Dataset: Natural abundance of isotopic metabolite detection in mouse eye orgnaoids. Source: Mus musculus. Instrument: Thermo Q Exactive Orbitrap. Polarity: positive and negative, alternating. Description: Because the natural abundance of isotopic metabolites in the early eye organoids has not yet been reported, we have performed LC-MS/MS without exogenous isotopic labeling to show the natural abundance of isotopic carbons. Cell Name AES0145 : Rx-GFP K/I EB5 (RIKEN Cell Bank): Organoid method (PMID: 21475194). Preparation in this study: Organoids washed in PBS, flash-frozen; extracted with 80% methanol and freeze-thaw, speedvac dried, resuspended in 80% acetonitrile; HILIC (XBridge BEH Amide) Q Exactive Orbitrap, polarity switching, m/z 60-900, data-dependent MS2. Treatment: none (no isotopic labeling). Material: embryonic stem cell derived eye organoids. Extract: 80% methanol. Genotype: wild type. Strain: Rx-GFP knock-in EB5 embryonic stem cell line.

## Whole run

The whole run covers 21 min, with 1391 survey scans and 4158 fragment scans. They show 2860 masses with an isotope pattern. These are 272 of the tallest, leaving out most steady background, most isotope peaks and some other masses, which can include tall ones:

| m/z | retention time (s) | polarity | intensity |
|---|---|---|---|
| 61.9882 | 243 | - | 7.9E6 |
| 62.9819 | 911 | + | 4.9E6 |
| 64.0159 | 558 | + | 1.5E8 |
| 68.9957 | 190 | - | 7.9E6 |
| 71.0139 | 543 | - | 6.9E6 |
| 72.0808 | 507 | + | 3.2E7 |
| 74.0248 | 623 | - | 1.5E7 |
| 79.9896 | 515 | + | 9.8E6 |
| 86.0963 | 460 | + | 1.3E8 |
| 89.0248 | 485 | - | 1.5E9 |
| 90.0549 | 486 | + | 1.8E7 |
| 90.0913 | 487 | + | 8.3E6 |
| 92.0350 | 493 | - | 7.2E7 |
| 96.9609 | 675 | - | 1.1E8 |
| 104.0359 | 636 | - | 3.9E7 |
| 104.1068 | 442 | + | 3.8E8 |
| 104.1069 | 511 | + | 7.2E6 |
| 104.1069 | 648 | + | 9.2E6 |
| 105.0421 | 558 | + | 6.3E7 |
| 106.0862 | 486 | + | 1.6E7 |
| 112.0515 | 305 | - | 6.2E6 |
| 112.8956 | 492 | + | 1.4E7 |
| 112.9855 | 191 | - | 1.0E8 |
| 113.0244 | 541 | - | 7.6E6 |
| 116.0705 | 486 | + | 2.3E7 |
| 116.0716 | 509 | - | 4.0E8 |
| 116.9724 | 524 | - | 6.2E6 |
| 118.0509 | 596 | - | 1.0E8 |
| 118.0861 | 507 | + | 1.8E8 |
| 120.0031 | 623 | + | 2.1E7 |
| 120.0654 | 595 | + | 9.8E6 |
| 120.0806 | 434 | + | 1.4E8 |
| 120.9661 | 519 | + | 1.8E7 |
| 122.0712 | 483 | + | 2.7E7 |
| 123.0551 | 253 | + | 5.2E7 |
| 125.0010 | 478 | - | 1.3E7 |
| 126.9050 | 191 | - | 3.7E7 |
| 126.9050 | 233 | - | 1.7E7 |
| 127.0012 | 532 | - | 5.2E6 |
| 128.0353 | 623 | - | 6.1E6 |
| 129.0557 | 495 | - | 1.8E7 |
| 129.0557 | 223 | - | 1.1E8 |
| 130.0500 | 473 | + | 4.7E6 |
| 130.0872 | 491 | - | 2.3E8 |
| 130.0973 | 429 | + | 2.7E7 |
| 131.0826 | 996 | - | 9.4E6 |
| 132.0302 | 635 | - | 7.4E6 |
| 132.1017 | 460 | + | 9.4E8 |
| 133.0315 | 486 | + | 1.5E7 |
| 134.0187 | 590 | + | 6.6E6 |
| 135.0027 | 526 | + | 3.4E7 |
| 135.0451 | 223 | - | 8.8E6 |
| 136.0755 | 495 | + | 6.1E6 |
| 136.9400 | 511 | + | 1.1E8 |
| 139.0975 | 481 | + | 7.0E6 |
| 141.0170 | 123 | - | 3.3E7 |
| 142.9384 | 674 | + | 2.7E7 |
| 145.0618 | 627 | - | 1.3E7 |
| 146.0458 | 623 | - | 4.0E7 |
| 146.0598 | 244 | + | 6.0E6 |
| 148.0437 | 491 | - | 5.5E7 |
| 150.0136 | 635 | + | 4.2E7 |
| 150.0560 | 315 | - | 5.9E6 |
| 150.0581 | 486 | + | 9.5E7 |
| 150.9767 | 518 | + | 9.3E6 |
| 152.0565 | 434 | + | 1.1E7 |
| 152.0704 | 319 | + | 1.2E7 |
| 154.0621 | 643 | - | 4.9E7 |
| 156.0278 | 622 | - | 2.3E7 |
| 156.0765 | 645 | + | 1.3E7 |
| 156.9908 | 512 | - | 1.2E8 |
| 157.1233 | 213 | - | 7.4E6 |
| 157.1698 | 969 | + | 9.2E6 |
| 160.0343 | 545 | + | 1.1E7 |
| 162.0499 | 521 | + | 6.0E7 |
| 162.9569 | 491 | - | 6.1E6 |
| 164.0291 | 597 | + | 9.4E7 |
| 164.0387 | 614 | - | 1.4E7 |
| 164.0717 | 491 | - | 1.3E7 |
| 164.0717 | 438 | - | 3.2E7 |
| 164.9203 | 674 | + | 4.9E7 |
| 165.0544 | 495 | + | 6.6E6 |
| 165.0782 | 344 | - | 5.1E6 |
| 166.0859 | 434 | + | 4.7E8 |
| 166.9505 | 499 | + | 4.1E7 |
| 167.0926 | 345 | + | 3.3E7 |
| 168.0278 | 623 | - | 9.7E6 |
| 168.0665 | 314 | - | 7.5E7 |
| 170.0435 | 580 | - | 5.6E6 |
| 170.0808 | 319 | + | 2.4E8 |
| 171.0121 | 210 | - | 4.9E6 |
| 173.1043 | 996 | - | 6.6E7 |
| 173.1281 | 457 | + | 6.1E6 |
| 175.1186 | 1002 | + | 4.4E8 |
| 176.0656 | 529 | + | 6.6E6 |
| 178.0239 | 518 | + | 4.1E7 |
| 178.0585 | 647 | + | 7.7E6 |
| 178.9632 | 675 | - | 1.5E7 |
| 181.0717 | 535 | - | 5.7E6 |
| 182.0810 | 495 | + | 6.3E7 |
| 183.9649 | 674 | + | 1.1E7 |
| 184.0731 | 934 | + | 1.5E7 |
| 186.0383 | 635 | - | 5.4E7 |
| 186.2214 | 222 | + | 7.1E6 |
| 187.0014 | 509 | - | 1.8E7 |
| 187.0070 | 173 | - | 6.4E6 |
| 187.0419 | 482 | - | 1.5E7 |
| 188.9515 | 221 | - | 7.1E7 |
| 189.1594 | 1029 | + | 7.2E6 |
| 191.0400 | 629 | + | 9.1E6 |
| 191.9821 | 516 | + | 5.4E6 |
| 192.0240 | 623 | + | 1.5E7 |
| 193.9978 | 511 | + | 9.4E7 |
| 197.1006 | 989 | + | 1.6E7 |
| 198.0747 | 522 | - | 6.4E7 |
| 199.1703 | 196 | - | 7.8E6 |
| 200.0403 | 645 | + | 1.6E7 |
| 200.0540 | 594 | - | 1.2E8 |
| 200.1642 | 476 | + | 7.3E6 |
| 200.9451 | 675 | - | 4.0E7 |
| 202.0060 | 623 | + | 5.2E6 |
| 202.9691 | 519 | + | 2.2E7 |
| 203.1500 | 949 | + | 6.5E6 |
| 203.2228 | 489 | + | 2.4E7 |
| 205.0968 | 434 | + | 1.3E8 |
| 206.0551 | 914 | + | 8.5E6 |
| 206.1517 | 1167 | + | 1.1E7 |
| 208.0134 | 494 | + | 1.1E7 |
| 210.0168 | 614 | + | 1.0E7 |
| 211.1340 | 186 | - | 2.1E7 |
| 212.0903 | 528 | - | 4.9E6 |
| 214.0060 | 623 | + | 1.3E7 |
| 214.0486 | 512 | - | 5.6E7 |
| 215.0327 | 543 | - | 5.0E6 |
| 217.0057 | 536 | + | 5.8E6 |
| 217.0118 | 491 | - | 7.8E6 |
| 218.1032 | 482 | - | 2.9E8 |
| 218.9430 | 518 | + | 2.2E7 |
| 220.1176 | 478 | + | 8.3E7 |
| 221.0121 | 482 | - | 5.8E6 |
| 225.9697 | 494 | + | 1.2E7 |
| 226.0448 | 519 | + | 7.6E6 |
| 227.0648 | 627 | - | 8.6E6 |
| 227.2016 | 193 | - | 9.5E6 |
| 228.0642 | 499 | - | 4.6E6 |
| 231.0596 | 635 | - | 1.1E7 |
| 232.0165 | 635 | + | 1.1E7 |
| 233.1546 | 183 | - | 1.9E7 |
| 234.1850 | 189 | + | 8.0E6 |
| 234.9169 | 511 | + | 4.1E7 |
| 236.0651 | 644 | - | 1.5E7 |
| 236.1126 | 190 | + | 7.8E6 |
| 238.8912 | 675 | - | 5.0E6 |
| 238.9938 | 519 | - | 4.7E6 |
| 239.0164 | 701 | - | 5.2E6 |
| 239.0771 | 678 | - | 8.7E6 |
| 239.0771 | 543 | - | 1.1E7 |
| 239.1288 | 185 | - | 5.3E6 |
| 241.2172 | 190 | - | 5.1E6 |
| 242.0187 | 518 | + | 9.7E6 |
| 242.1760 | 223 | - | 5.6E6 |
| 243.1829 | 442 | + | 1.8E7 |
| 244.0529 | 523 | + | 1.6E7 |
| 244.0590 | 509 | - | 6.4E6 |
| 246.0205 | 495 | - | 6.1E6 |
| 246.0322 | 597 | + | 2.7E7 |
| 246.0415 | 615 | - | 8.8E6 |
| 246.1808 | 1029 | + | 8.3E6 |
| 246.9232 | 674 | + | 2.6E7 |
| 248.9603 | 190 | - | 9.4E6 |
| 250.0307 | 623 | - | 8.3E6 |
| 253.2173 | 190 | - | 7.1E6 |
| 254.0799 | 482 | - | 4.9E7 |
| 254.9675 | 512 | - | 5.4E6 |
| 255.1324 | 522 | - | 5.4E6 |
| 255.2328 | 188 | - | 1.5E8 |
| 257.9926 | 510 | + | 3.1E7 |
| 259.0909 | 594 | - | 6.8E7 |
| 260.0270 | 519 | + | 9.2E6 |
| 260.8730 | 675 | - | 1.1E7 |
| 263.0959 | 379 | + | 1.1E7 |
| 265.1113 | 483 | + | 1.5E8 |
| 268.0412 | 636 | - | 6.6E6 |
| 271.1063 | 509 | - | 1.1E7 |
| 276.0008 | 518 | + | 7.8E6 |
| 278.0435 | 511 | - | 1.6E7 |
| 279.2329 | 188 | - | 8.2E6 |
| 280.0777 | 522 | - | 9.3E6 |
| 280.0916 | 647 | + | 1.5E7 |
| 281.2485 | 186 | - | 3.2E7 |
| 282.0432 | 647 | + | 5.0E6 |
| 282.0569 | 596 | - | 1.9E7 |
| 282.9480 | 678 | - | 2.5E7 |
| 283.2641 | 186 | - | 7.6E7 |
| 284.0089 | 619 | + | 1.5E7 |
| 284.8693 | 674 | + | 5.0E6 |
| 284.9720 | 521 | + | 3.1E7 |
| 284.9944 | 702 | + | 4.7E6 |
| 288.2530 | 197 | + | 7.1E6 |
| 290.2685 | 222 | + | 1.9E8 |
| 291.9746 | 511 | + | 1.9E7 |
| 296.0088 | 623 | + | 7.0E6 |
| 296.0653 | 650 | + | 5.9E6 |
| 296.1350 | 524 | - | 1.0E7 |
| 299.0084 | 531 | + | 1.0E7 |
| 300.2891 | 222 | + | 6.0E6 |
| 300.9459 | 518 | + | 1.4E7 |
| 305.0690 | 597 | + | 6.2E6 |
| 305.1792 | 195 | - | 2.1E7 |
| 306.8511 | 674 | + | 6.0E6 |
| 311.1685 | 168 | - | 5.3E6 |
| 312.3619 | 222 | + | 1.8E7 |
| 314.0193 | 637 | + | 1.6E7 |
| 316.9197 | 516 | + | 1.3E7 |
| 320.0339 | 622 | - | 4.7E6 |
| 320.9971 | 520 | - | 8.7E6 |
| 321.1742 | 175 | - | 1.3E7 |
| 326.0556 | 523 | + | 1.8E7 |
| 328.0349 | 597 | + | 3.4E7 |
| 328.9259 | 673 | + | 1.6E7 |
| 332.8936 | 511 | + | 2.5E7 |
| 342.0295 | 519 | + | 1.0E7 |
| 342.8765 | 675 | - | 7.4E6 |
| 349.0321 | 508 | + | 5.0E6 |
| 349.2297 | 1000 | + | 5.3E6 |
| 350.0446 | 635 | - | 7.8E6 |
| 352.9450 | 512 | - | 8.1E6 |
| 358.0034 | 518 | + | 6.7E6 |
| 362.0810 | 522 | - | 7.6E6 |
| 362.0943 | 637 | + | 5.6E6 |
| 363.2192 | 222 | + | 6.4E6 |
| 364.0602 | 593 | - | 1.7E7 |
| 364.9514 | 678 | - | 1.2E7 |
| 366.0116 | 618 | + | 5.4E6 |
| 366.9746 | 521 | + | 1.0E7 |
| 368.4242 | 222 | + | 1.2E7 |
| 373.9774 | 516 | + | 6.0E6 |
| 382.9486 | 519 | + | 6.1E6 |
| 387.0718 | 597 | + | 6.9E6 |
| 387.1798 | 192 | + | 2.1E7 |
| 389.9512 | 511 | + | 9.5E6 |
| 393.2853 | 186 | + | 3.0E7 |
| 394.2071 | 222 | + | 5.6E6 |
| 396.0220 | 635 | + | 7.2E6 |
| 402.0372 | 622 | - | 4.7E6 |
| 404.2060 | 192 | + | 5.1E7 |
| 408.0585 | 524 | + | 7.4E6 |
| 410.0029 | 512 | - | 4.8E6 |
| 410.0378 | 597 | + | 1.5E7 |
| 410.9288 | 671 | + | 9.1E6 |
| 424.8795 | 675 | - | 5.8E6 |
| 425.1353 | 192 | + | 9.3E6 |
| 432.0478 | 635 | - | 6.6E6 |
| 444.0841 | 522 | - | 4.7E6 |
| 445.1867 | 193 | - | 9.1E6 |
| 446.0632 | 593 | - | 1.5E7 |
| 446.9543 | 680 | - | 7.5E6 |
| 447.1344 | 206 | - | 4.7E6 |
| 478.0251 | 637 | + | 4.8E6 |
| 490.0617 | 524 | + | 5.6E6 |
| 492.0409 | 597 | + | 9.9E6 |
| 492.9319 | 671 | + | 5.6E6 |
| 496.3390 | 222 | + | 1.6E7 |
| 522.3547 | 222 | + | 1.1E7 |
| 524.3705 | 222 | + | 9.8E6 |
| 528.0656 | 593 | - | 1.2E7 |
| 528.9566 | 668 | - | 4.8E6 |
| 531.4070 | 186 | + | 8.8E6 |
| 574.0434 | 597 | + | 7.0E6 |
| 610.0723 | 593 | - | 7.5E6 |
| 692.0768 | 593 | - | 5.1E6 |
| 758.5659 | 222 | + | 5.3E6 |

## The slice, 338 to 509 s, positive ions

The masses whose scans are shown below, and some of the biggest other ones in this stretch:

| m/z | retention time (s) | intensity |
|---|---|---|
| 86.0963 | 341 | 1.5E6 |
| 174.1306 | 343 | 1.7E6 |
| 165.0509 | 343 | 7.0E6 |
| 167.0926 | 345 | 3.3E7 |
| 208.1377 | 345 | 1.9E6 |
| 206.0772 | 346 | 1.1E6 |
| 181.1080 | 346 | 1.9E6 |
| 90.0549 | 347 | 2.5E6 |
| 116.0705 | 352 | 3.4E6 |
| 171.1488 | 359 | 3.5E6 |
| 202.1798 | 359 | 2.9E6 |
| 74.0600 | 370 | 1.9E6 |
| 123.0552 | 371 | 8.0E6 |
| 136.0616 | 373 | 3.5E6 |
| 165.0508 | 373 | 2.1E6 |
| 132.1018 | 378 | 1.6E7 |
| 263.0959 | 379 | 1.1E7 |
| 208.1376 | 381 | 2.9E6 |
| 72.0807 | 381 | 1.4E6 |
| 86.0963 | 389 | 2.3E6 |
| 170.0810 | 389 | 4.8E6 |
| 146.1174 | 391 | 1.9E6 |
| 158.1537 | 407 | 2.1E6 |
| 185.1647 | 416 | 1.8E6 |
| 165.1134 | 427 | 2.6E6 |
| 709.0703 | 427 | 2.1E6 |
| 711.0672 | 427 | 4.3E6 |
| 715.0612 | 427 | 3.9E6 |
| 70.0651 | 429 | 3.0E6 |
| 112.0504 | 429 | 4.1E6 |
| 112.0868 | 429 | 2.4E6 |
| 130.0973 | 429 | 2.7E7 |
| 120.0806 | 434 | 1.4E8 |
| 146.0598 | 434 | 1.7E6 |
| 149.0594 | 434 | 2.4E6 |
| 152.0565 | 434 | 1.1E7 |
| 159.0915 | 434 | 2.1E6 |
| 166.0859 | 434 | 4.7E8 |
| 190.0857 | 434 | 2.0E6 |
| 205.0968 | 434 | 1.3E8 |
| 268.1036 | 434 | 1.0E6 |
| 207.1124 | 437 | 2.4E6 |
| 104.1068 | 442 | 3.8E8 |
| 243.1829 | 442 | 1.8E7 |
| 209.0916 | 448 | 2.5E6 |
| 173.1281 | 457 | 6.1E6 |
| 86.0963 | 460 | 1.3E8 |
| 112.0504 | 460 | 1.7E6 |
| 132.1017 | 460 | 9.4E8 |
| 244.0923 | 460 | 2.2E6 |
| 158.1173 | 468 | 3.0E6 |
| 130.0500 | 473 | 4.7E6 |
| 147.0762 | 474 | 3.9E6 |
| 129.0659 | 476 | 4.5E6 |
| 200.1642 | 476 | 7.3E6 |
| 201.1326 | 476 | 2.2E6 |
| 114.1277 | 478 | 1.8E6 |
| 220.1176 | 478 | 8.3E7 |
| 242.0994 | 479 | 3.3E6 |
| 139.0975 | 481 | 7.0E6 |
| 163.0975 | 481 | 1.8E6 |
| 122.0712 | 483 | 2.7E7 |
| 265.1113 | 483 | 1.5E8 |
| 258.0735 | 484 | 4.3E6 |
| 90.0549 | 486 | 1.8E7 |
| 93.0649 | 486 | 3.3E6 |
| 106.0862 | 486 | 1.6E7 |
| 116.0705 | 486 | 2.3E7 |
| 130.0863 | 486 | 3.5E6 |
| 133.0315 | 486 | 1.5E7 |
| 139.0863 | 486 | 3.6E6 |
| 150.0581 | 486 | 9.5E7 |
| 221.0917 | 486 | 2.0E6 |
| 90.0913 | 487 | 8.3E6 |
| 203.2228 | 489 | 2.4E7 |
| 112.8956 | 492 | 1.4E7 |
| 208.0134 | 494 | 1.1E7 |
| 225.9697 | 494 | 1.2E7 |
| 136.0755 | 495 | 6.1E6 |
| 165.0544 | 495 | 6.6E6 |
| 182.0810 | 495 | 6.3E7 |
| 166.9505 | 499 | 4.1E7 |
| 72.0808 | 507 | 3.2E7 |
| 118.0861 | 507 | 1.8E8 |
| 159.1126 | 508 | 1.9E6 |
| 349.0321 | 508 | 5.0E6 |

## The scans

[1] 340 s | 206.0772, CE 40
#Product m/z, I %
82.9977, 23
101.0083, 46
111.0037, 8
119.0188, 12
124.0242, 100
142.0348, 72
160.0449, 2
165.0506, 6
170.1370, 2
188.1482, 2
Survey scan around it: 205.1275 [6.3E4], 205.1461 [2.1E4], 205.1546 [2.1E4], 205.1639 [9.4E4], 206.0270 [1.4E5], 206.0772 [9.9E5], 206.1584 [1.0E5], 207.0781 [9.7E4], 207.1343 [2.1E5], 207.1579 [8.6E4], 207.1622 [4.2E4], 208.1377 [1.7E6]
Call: Reads as magnesium adduct ion (MgC8H12N3O2+).

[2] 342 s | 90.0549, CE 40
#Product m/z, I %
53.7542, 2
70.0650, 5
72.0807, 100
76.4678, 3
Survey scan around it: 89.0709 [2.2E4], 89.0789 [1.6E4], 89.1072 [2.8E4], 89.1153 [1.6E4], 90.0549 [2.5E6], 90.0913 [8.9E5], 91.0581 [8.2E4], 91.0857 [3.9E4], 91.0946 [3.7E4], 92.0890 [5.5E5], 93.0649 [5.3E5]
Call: Ion formula C3H8NO2+; adduct and structure open. Much of the strong signal is not assigned to this ion.

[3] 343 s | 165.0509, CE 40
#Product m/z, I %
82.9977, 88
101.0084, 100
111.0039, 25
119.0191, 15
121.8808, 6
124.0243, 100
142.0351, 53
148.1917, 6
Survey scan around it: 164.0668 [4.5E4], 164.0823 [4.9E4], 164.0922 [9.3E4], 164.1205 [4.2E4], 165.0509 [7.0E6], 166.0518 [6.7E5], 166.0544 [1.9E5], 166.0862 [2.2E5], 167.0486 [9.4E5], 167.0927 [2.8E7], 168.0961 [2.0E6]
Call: Reads as magnesium adduct ion (MgC6H9N2O2+).

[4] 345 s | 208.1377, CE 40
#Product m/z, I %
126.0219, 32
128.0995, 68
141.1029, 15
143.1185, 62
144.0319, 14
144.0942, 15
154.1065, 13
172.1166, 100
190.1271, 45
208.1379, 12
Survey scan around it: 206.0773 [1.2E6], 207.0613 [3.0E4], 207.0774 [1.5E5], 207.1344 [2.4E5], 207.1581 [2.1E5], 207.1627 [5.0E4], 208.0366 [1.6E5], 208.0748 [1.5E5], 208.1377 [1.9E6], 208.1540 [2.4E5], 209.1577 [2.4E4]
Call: Losses from the precursor: H2O to 190.1271, 2 H2O to 172.1166, 3 H2O to 154.1065.

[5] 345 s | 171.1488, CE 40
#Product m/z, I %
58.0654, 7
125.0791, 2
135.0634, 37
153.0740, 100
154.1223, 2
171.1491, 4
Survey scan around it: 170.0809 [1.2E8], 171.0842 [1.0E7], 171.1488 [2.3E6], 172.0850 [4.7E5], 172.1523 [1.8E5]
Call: Ion formula C9H19N2O+; adduct and structure open. This scan alone may not settle the call. Much of the strong signal is not assigned to this ion. The spectrum may be mixed.

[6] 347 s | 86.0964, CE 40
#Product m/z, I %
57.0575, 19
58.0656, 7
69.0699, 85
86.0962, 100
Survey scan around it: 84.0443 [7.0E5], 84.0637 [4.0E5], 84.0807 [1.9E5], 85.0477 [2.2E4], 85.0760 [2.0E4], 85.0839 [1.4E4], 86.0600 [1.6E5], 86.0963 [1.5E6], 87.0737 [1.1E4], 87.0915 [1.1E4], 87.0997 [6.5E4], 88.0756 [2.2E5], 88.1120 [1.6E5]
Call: Ion C5H12N+, likely [M+H]+ of C5H11N; structure open.
Assigned peaks: 86.0962: C5H12N+ precursor; 69.0699: C5H9+ (loss of NH3); 58.0656: C3H8N+ (loss of C2H4)

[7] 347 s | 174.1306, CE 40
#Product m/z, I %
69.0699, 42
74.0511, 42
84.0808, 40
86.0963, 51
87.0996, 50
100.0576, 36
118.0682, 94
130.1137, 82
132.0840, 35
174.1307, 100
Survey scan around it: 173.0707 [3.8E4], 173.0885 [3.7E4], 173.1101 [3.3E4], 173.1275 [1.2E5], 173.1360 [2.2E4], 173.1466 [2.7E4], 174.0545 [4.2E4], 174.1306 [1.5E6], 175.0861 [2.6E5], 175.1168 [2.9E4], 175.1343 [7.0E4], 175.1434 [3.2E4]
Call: Tentative composition C9H20NS+. This spectrum alone may not be enough to confirm it.

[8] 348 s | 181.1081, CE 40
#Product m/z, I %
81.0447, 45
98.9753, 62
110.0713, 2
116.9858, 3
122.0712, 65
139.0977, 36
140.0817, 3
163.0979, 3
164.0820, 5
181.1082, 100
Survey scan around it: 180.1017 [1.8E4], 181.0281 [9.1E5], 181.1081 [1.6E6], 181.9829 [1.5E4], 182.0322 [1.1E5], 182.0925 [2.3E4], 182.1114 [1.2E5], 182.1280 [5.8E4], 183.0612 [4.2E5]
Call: Tentatively N-[(4-amino-2-methylpyrimidin-5-yl)methyl]acetamide, CC(=O)NCc1cnc(C)nc1N (C8H12N4O, [M+H]+).
Ranked candidates for C8H12N4O [M+H]+: N-[(4-amino-2-methylpyrimidin-5-yl)methyl]acetamide, CC(=O)NCc1cnc(C)nc1N 63%; none of these 37%
Assigned peaks: 181.1082: C8H13N4O+ precursor; 164.0820: C8H10N3O+ (loss of NH3); 163.0979: C8H11N4+ (loss of H2O); 140.0817: C6H10N3O+ (loss of C2H3N); 139.0977: C6H11N4+ (loss of C2H2O); 122.0712: C6H8N3+ (loss of C2H5NO); 81.0447: C4H5N2+

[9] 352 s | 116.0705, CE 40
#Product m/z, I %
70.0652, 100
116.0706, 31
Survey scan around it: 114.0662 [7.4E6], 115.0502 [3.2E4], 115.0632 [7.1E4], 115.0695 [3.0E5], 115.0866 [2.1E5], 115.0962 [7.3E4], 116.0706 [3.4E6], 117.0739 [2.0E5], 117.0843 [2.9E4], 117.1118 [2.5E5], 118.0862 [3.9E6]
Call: Ion C5H10NO2+, likely [M+H]+ of C5H9NO2; structure open. Class: Carboxylic acids and derivatives. This scan alone may not settle the call.
Ranked candidates for C5H9NO2 [M+H]+: Proline, O=C(O)C1CCCN1 31%; Allylglycine, C=CCC(N)C(=O)O 3%; none of these 66%
Assigned peaks: 116.0706: C5H10NO2+ precursor; 70.0652: C4H8N+ (loss of CH2O2)

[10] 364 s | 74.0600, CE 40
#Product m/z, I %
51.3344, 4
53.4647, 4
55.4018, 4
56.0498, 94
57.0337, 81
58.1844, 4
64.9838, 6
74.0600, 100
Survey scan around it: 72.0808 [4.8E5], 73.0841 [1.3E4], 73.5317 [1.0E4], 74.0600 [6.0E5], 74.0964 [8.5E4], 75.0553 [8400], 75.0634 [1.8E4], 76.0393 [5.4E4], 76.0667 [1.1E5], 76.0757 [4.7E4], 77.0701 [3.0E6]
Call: Ion formula C3H8NO+; adduct and structure open.
Ranked candidates for C3H7NO [M+H]+: Propanamide, CCC(N)=O 14%; 2-aminoprop-2-en-1-ol, C=C(N)CO 12%; N-Methylacetamide, CNC(C)=O 8%; Aminoacetone, CC(=O)CN 7%; 3-aminoprop-2-en-1-ol, NC=CCO 6%; none of these 53%
Assigned peaks: 74.0600: C3H8NO+ precursor; 57.0337: C3H5O+ (loss of NH3); 56.0498: C3H6N+ (loss of H2O)

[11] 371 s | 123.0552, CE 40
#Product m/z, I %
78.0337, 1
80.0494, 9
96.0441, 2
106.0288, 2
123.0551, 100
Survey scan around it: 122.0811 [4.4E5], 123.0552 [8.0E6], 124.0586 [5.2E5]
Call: Likely Nicotinamide, NC(=O)c1cccnc1 or a close isomer (C6H6N2O, [M+H]+). Class: Pyridines and derivatives.
Ranked candidates for C6H6N2O [M+H]+: Nicotinamide, NC(=O)c1cccnc1 45%; none of these 55%
Assigned peaks: 123.0551: C6H7N2O+ precursor; 106.0288: C6H4NO+ (loss of NH3); 96.0441: C5H6NO+ (loss of HCN); 80.0494: C5H6N+ (loss of HNCO); 78.0337: C5H4N+ (loss of CH3NO)

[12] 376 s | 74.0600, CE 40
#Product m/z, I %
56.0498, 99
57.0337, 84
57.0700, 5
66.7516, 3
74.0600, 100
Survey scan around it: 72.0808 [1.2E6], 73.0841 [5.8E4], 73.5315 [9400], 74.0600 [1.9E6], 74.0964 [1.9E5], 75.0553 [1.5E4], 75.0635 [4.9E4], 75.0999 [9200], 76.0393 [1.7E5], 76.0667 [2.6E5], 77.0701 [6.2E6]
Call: Ion C3H8NO+, likely [M+H]+ of C3H7NO; structure open.
Ranked candidates for C3H7NO [M+H]+: Aminoacetone, CC(=O)CN 32%; none of these 68%
Assigned peaks: 74.0600: C3H8NO+ precursor; 57.0337: C3H5O+ (loss of NH3); 56.0498: C3H6N+ (loss of H2O)

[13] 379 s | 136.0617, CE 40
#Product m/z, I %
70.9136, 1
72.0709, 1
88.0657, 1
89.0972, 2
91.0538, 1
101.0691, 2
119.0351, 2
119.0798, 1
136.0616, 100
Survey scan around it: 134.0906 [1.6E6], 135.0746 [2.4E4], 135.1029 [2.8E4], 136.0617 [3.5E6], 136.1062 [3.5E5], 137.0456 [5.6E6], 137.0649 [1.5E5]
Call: Ion formula C5H6N5+; adduct and structure open.

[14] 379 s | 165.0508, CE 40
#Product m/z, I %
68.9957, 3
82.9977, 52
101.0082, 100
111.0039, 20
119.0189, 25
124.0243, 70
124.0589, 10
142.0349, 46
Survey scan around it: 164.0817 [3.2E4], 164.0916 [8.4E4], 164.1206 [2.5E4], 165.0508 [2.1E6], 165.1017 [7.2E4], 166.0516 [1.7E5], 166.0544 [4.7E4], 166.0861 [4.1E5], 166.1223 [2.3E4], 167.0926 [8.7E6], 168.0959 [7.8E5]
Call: Reads as magnesium adduct ion (MgC6H9N2O2+).

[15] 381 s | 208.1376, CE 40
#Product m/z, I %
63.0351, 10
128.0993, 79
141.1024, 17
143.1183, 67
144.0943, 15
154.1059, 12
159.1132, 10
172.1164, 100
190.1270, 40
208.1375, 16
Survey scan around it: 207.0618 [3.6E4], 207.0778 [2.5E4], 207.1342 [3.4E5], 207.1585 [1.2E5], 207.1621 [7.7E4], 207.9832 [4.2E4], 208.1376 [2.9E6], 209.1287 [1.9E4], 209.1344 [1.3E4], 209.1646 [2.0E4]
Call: Losses from the precursor: H2O to 190.1270, 2 H2O to 172.1164, 3 H2O to 154.1059.

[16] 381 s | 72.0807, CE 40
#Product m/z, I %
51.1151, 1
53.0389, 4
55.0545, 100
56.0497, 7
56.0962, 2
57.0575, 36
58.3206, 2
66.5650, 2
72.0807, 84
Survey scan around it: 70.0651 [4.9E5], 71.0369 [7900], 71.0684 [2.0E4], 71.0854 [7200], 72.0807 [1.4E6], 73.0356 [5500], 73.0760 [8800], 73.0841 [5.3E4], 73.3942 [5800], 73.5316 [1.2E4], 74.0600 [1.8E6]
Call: Ion C4H10N+, likely [M+H]+ of C4H9N; structure open.
Ranked candidates: Pyrrolidine, C1CCNC1 as [M+H]+ 25%; 1-amino-2-methylpropan-2-ol, CC(C)(O)CN as [M+H-H2O]+ 5%; none of these 70%
Assigned peaks: 72.0807: C4H10N+ precursor; 56.0497: C3H6N+ (loss of CH4); 55.0545: C4H7+ (loss of NH3)

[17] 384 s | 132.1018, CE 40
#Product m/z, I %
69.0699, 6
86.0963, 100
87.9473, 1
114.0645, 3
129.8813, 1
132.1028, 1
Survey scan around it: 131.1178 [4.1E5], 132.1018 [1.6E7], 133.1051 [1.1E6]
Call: Ion C6H14NO2+, likely [M+H]+ of C6H13NO2; structure open. Class: Carboxylic acids and derivatives.
Ranked candidates for C6H13NO2 [M+H]+: Isoleucine, CCC(C)C(N)C(=O)O 22%; Leucine, CC(C)CC(N)C(=O)O 12%; Norleucine, CCCCC(N)C(=O)O 4%; none of these 62%
Assigned peaks: 132.1028: C6H14NO2+ precursor; 86.0963: C5H12N+ (loss of CH2O2); 69.0699: C5H9+ (loss of CH5NO2)

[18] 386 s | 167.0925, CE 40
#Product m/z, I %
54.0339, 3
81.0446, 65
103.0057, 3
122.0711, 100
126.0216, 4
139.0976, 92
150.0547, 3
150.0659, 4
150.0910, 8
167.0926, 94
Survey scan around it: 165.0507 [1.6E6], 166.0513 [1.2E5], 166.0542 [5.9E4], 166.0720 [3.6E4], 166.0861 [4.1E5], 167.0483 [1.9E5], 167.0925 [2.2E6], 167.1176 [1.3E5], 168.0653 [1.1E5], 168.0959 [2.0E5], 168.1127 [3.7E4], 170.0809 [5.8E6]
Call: Ion formula C7H11N4O+; adduct and structure open.
Assigned peaks: 167.0926: C7H11N4O+ precursor; 139.0976: C6H11N4+ (loss of CO); 122.0711: C6H8N3+ (loss of CH3NO); 81.0446: C4H5N2+ (loss of C3H6N2O)

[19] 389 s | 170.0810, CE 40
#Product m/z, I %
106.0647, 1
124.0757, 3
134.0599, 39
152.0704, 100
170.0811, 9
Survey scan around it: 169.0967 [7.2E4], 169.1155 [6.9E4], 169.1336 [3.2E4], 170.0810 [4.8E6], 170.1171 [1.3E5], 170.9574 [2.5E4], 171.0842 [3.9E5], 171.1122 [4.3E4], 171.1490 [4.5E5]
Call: Best structure, with high confidence: pyridoxine, Cc1ncc(CO)c(CO)c1O (C8H11NO3, [M+H]+). Class: Pyridines and derivatives.
Ranked candidates for C8H11NO3 [M+H]+: pyridoxine, Cc1ncc(CO)c(CO)c1O 91%; none of these 9%
Assigned peaks: 170.0811: C8H12NO3+ precursor; 152.0704: C8H10NO2+ (loss of H2O); 134.0599: C8H8NO+ (loss of 2 H2O)

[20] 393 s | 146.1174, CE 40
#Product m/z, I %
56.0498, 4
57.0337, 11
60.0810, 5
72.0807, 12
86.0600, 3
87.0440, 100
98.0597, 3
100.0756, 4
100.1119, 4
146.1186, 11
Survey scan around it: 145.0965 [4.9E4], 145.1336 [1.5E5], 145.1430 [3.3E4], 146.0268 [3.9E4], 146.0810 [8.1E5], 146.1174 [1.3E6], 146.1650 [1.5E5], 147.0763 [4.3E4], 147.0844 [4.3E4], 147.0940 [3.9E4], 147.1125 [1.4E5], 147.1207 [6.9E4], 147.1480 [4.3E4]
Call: Ion formula C7H16NO2+; adduct and structure open.
Assigned peaks: 146.1186: C7H16NO2+ precursor; 100.1119: C6H14N+ (loss of CH2O2); 87.0440: C4H7O2+ (loss of C3H9N); 72.0807: C4H10N+ (loss of C3H6O2); 60.0810: C3H10N+ (loss of C4H6O2); 57.0337: C3H5O+ (loss of C4H11NO)

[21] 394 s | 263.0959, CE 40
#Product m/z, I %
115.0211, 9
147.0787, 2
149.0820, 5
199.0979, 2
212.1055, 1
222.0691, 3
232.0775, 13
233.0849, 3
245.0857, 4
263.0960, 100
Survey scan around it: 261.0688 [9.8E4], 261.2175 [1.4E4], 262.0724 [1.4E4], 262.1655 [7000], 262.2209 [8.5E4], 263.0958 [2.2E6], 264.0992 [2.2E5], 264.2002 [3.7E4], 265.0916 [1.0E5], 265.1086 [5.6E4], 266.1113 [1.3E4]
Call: Best structure, with high confidence: Thiochrome, CC1=C(CCO)SC2=Nc3nc(C)ncc3CN21 (C12H14N4OS, [M+H]+).
Ranked candidates for C12H14N4OS [M+H]+: Thiochrome, CC1=C(CCO)SC2=Nc3nc(C)ncc3CN21 95%; none of these 5%
Assigned peaks: 263.0960: C12H15N4OS+ precursor; 245.0857: C12H13N4S+ (loss of H2O); 233.0849: C11H13N4S+ (loss of CH2O); 232.0775: C11H12N4S+•; 222.0691: C10H12N3OS+ (loss of C2H3N); 199.0979: C11H11N4+ (loss of CH4OS); 149.0820: C7H9N4+; 147.0787: C8H9N3+•; 115.0211: C5H7OS+

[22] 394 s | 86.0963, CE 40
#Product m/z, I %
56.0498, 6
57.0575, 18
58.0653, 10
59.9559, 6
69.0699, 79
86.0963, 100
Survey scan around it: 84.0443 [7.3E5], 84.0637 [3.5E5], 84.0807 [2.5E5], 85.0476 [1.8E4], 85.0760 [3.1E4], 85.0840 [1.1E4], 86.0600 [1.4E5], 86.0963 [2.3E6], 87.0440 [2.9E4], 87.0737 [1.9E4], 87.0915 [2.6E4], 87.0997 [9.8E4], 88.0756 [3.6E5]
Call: Ion formula C5H12N+; adduct and structure open.
Assigned peaks: 86.0963: C5H12N+ precursor; 69.0699: C5H9+ (loss of NH3); 58.0653: C3H8N+ (loss of C2H4); 56.0498: C3H6N+ (loss of C2H6)

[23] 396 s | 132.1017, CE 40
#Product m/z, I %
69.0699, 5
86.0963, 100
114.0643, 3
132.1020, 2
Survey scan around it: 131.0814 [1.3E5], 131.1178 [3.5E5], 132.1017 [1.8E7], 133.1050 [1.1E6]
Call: Ion C6H14NO2+, likely [M+H]+ of C6H13NO2; structure open. Class: Carboxylic acids and derivatives.
Ranked candidates for C6H13NO2 [M+H]+: Isoleucine, CCC(C)C(N)C(=O)O 22%; Leucine, CC(C)CC(N)C(=O)O 12%; Norleucine, CCCCC(N)C(=O)O 4%; none of these 62%
Assigned peaks: 132.1020: C6H14NO2+ precursor; 86.0963: C5H12N+ (loss of CH2O2); 69.0699: C5H9+ (loss of CH5NO2)

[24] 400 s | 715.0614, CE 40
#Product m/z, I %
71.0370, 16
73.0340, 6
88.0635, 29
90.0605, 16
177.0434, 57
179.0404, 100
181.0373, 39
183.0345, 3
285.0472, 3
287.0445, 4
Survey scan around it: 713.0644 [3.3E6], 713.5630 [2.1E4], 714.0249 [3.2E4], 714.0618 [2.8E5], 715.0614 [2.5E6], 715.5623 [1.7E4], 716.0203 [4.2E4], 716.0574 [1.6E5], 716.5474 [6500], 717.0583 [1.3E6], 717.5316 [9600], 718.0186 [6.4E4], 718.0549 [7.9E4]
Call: C27H14F3N8O13+ fits the precursor's mass; [M+H]+ of C27H13F3N8O13. Structure not assigned.

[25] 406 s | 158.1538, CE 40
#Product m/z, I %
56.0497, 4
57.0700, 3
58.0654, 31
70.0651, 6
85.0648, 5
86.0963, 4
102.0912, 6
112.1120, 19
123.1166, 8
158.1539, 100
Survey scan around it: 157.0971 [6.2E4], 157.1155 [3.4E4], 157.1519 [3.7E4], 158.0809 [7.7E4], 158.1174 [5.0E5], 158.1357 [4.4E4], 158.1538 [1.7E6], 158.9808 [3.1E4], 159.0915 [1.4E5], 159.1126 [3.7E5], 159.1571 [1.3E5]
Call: Ion C9H20NO+, likely [M+H]+ of C9H19NO; structure open.
Ranked candidates for C9H19NO [M+H]+: 4-(tert-butylamino)pentan-2-one, CC(=O)CC(C)NC(C)(C)C 18%; 2,2,6,6-Tetramethyl-4-piperidinol, CC1(C)CC(O)CC(C)(C)N1 15%; CCCCNC(C)CC(C)=O (in silico) 3%; none of these 64%
Assigned peaks: 158.1539: C9H20NO+ precursor; 123.1166: C9H15+ (loss of H2O + NH3); 112.1120: C7H14N+ (loss of C2H6O); 102.0912: C5H12NO+ (loss of C4H8); 86.0963: C5H12N+ (loss of C4H8O); 85.0648: C5H9O+ (loss of C4H11N); 70.0651: C4H8N+ (loss of C5H12O); 58.0654: C3H8N+; 57.0700: C4H9+; 56.0497: C3H6N+

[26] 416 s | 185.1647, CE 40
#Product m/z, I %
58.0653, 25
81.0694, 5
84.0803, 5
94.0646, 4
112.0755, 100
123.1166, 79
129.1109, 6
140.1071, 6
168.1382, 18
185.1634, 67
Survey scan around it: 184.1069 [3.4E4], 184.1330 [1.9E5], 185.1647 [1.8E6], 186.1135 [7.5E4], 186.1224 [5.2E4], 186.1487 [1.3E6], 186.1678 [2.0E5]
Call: Ion formula C10H21N2O+; adduct and structure open.
Assigned peaks: 185.1634: C10H21N2O+ precursor; 168.1382: C10H18NO+ (loss of NH3); 140.1071: C8H14NO+ (loss of C2H7N); 123.1166: C9H15+ (loss of CH6N2O); 112.0755: C6H10NO+ (loss of C4H11N); 94.0646: C6H8N+; 84.0803: C5H10N+; 81.0694: C6H9+; 58.0653: C3H8N+

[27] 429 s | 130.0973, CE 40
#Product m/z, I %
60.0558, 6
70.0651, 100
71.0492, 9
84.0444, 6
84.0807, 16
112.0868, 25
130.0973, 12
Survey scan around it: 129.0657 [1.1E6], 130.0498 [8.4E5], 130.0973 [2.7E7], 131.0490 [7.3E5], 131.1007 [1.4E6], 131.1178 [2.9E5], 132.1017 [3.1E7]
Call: Ion formula C5H12N3O+; adduct and structure open.
Assigned peaks: 130.0973: C5H12N3O+ precursor; 112.0868: C5H10N3+ (loss of H2O); 84.0444: C4H6NO+ (loss of CH6N2); 71.0492: C4H7O+ (loss of CH5N3); 70.0651: C4H8N+ (loss of CH4N2O)

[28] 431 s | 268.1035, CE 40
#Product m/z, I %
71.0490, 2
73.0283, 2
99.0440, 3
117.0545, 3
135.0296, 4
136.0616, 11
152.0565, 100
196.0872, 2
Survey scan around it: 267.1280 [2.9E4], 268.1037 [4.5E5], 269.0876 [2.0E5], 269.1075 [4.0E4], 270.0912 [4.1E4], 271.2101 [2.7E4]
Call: [M+H]+ of 2'-Deoxyguanosine (C10H13N5O4); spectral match. Nc1nc2c(ncn2C2CC(O)C(CO)O2)c(=O)[nH]1.
Assigned peaks: 152.0565: C5H6N5O+ protonated guanine; 135.0296: C5H3N4O+; 117.0545: C5H9O3+; 99.0440: C5H7O2+; 73.0283: C3H5O2+; 71.0490: C4H7O+

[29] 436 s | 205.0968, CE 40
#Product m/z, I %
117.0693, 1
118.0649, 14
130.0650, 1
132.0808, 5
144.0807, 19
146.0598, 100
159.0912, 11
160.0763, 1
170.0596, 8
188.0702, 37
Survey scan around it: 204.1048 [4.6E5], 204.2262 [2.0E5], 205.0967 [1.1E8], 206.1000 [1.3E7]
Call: C11H12N2O2, seen as [M+H]+. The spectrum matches Tryptophan, NC(Cc1c[nH]c2ccccc12)C(=O)O (MSI level 2).
Assigned peaks: 188.0702: C11H10NO2+ (loss of NH3); 170.0596: C11H8NO+ (loss of H2O + NH3); 160.0763: C10H10NO+ (loss of CH3NO); 159.0912: C10H11N2+ tryptophan immonium; 146.0598: C9H8NO+ (loss of C2H5NO); 144.0807: C10H10N+ (loss of CH3NO2); 132.0808: C9H10N+ (loss of C2H3NO2); 130.0650: C9H8N+ indolylmethyl (quinolinium); 118.0649: C8H8N+ (loss of C3H5NO2); 117.0693: C9H9+ (loss of C2H4N2O2)

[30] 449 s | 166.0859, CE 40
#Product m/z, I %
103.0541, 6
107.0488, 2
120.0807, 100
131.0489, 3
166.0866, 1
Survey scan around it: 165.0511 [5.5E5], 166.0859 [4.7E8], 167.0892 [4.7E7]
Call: Best structure, with high confidence: Phenylalanine, NC(Cc1ccccc1)C(=O)O (C9H11NO2, [M+H]+). Class: Carboxylic acids and derivatives.
Ranked candidates for C9H11NO2 [M+H]+: Phenylalanine, NC(Cc1ccccc1)C(=O)O 94%; none of these 6%
Assigned peaks: 166.0866: C9H12NO2+ precursor; 120.0807: C8H10N+ phenylalanine immonium; 103.0541: C8H7+ (loss of CH5NO2)

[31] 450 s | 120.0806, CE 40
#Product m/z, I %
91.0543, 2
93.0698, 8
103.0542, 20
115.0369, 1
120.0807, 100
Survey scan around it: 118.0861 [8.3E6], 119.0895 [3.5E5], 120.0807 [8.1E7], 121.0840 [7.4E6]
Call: Comes out with scan 30, which has this ion among its fragments, so it may be a piece formed before the scan. Going by this scan only: Ion formula C8H10N+; adduct and structure open. Possibly formed in the source.
Assigned peaks: 120.0807: C8H10N+ precursor; 103.0542: C8H7+ (loss of NH3); 93.0698: C7H9+ (loss of HCN); 91.0543: C7H7+ (loss of CH3N)

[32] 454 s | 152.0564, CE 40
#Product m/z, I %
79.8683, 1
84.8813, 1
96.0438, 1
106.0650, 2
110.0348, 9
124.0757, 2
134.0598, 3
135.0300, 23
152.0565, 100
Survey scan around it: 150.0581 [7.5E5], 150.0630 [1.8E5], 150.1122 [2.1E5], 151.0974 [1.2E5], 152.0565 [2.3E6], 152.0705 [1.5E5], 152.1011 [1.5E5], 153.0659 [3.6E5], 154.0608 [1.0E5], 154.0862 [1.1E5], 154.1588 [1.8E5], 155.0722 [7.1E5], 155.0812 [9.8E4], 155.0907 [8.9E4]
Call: Ion formula C5H6N5O+; adduct and structure open.
Assigned peaks: 152.0565: C5H6N5O+ precursor; 135.0300: C5H3N4O+ (loss of NH3); 110.0348: C4H4N3O+ (loss of CH2N2)

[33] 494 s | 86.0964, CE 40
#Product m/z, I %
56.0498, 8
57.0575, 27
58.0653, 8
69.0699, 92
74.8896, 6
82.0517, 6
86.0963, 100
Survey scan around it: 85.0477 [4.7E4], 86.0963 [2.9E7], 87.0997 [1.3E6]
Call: This mass peaks at the same time as that of scan 23, whose fragments include this mass, so it may be a piece broken off in the ion source. Without that clue: Ion C5H12N+, likely [M+H]+ of C5H11N; structure open.
Assigned peaks: 86.0963: C5H12N+ precursor; 69.0699: C5H9+ (loss of NH3); 58.0653: C3H8N+ (loss of C2H4); 56.0498: C3H6N+ (loss of C2H6)

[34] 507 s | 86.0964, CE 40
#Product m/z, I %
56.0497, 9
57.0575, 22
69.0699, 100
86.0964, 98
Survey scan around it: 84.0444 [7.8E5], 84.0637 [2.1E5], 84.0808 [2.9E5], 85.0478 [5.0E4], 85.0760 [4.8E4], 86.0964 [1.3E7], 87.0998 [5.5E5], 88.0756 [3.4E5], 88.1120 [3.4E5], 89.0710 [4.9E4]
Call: This mass peaks at the same time as that of scan 23, whose fragments include this mass, so it may be a piece broken off in the ion source. Going by this scan only: Ion formula C5H12N+; adduct and structure open. Possibly formed in the source.
Assigned peaks: 86.0964: C5H12N+ precursor; 69.0699: C5H9+ (loss of NH3); 56.0497: C3H6N+ (loss of C2H6)

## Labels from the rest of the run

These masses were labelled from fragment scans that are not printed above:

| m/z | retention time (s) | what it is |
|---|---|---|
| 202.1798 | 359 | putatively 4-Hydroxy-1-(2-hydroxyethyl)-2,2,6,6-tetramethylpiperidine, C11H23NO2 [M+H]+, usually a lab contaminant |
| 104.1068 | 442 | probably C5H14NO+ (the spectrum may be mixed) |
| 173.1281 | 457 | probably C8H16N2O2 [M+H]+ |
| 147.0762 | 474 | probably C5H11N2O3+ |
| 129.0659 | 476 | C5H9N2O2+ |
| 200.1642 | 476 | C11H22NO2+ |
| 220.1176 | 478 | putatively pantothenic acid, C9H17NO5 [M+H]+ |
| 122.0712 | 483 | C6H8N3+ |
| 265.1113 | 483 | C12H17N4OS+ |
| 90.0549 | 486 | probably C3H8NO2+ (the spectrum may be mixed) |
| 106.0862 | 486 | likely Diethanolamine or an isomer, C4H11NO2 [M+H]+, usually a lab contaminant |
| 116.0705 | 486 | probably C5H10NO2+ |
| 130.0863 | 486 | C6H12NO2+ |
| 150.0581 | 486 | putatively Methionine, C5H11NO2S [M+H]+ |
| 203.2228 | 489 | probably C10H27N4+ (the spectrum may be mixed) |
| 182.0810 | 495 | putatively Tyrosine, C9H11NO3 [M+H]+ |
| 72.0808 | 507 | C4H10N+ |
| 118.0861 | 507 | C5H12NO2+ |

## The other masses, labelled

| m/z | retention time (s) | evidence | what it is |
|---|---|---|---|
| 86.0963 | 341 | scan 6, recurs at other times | probably C5H11N [M+H]+ (perhaps background, or a peak's tail) |
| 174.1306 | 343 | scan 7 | tentatively C9H20NS+ |
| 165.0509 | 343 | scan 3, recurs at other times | probably a magnesium adduct ion (perhaps background, or a peak's tail) |
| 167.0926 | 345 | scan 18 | C7H11N4O+ |
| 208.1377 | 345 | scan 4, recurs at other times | unknown (perhaps background, or a peak's tail) |
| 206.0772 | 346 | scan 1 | probably a magnesium adduct ion |
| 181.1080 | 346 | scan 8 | tentatively N-[(4-amino-2-methylpyrimidin-5-yl)methyl]acetamide, C8H12N4O [M+H]+ |
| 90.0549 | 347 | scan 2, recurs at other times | probably C3H8NO2+ (the spectrum may be mixed) (perhaps background, or a peak's tail) |
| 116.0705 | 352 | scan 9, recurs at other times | probably C5H9NO2 [M+H]+ (perhaps background, or a peak's tail) |
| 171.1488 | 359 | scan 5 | probably C9H19N2O+ (the spectrum may be mixed) |
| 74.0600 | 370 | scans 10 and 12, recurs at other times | probably C3H7NO [M+H]+ (perhaps background, or a peak's tail) |
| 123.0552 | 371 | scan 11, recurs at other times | likely Nicotinamide or an isomer, C6H6N2O [M+H]+ (perhaps background, or a peak's tail) |
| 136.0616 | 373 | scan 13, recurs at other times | probably C5H6N5+ (perhaps background, or a peak's tail) |
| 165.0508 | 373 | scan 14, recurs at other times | probably a magnesium adduct ion (perhaps background, or a peak's tail) |
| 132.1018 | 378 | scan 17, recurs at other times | probably C6H13NO2 [M+H]+ (perhaps background, or a peak's tail) |
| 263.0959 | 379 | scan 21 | Thiochrome, C12H14N4OS [M+H]+ |
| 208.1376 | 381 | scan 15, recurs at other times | unknown (perhaps background, or a peak's tail) |
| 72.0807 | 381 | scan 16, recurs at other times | probably C4H9N [M+H]+ (perhaps background, or a peak's tail) |
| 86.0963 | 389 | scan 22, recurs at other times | C5H12N+ (perhaps background, or a peak's tail) |
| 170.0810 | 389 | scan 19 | pyridoxine, C8H11NO3 [M+H]+ |
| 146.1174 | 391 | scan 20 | C7H16NO2+ |
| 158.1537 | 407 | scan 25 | probably C9H19NO [M+H]+ |
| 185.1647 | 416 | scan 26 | C10H21N2O+ |
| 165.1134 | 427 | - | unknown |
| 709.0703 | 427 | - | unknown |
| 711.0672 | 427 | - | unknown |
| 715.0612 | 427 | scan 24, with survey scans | probably an isotope peak of 713.0641, and not the ion that its scan alone suggests |
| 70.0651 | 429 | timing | probably an in-source fragment of the molecule that gives 130.0973 (C5H12N3O+) |
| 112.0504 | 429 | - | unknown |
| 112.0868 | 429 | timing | probably an in-source fragment of the molecule that gives 130.0973 (C5H12N3O+) |
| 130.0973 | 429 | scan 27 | C5H12N3O+ |
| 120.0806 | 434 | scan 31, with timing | C8H10N+, probably an in-source fragment of the molecule that gives 166.0859 (Phenylalanine) |
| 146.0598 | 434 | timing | probably an in-source fragment of the molecule that gives 205.0968 (putatively Tryptophan) |
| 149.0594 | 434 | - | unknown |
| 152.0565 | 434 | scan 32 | C5H6N5O+ |
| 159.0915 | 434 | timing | probably an in-source fragment of the molecule that gives 205.0968 (putatively Tryptophan) |
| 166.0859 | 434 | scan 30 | Phenylalanine, C9H11NO2 [M+H]+ |
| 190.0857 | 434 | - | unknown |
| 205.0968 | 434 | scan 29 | putatively Tryptophan, C11H12N2O2 [M+H]+ |
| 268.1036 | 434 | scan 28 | putatively 2'-Deoxyguanosine, C10H13N5O4 [M+H]+ |
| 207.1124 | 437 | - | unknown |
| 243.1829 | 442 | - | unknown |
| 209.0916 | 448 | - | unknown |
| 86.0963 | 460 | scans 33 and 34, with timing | C5H12N+, probably an in-source fragment of the molecule that gives 132.1017 (C6H13NO2) |
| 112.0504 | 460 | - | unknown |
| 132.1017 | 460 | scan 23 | probably C6H13NO2 [M+H]+ |
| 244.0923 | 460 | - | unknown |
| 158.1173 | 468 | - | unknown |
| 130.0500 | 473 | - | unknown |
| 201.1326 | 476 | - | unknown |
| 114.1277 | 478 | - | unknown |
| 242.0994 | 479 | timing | probably [M+Na]+ of the molecule that gives 220.1176 (putatively pantothenic acid) |
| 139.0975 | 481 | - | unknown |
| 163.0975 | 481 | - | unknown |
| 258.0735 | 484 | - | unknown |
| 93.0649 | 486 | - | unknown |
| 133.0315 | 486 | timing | probably [M+H-NH3]+ of the molecule that gives 150.0581 (putatively Methionine) |
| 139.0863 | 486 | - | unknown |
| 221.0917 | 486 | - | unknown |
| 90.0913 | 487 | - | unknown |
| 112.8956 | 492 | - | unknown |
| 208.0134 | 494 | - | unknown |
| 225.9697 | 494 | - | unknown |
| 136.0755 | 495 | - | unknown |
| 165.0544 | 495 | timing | probably [M+H-NH3]+ of the molecule that gives 182.0810 (putatively Tyrosine) |
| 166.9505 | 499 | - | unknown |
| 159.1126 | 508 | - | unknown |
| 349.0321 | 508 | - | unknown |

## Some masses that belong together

- At 434 s, 2 masses probably come from one molecule, Phenylalanine (C9H11NO2): 166.0859 [M+H]+ and 120.0806 fragment.
- At 434 s, 3 masses probably come from one molecule, putatively Tryptophan (C11H12N2O2): 205.0968 [M+H]+, 146.0598 fragment and 159.0915 fragment.
- At 460 s, 2 masses probably come from one molecule, C6H13NO2: 132.1017 [M+H]+ and 86.0963 fragment.
- At 478 s, 2 masses probably come from one molecule, putatively pantothenic acid (C9H17NO5): 220.1176 [M+H]+ and 242.0994 [M+Na]+.
- At 486 s, 2 masses probably come from one molecule, putatively Methionine (C5H11NO2S): 150.0581 [M+H]+ and 133.0315 [M+H-NH3]+.
- At 495 s, 2 masses probably come from one molecule, putatively Tyrosine (C9H11NO3): 182.0810 [M+H]+ and 165.0544 [M+H-NH3]+.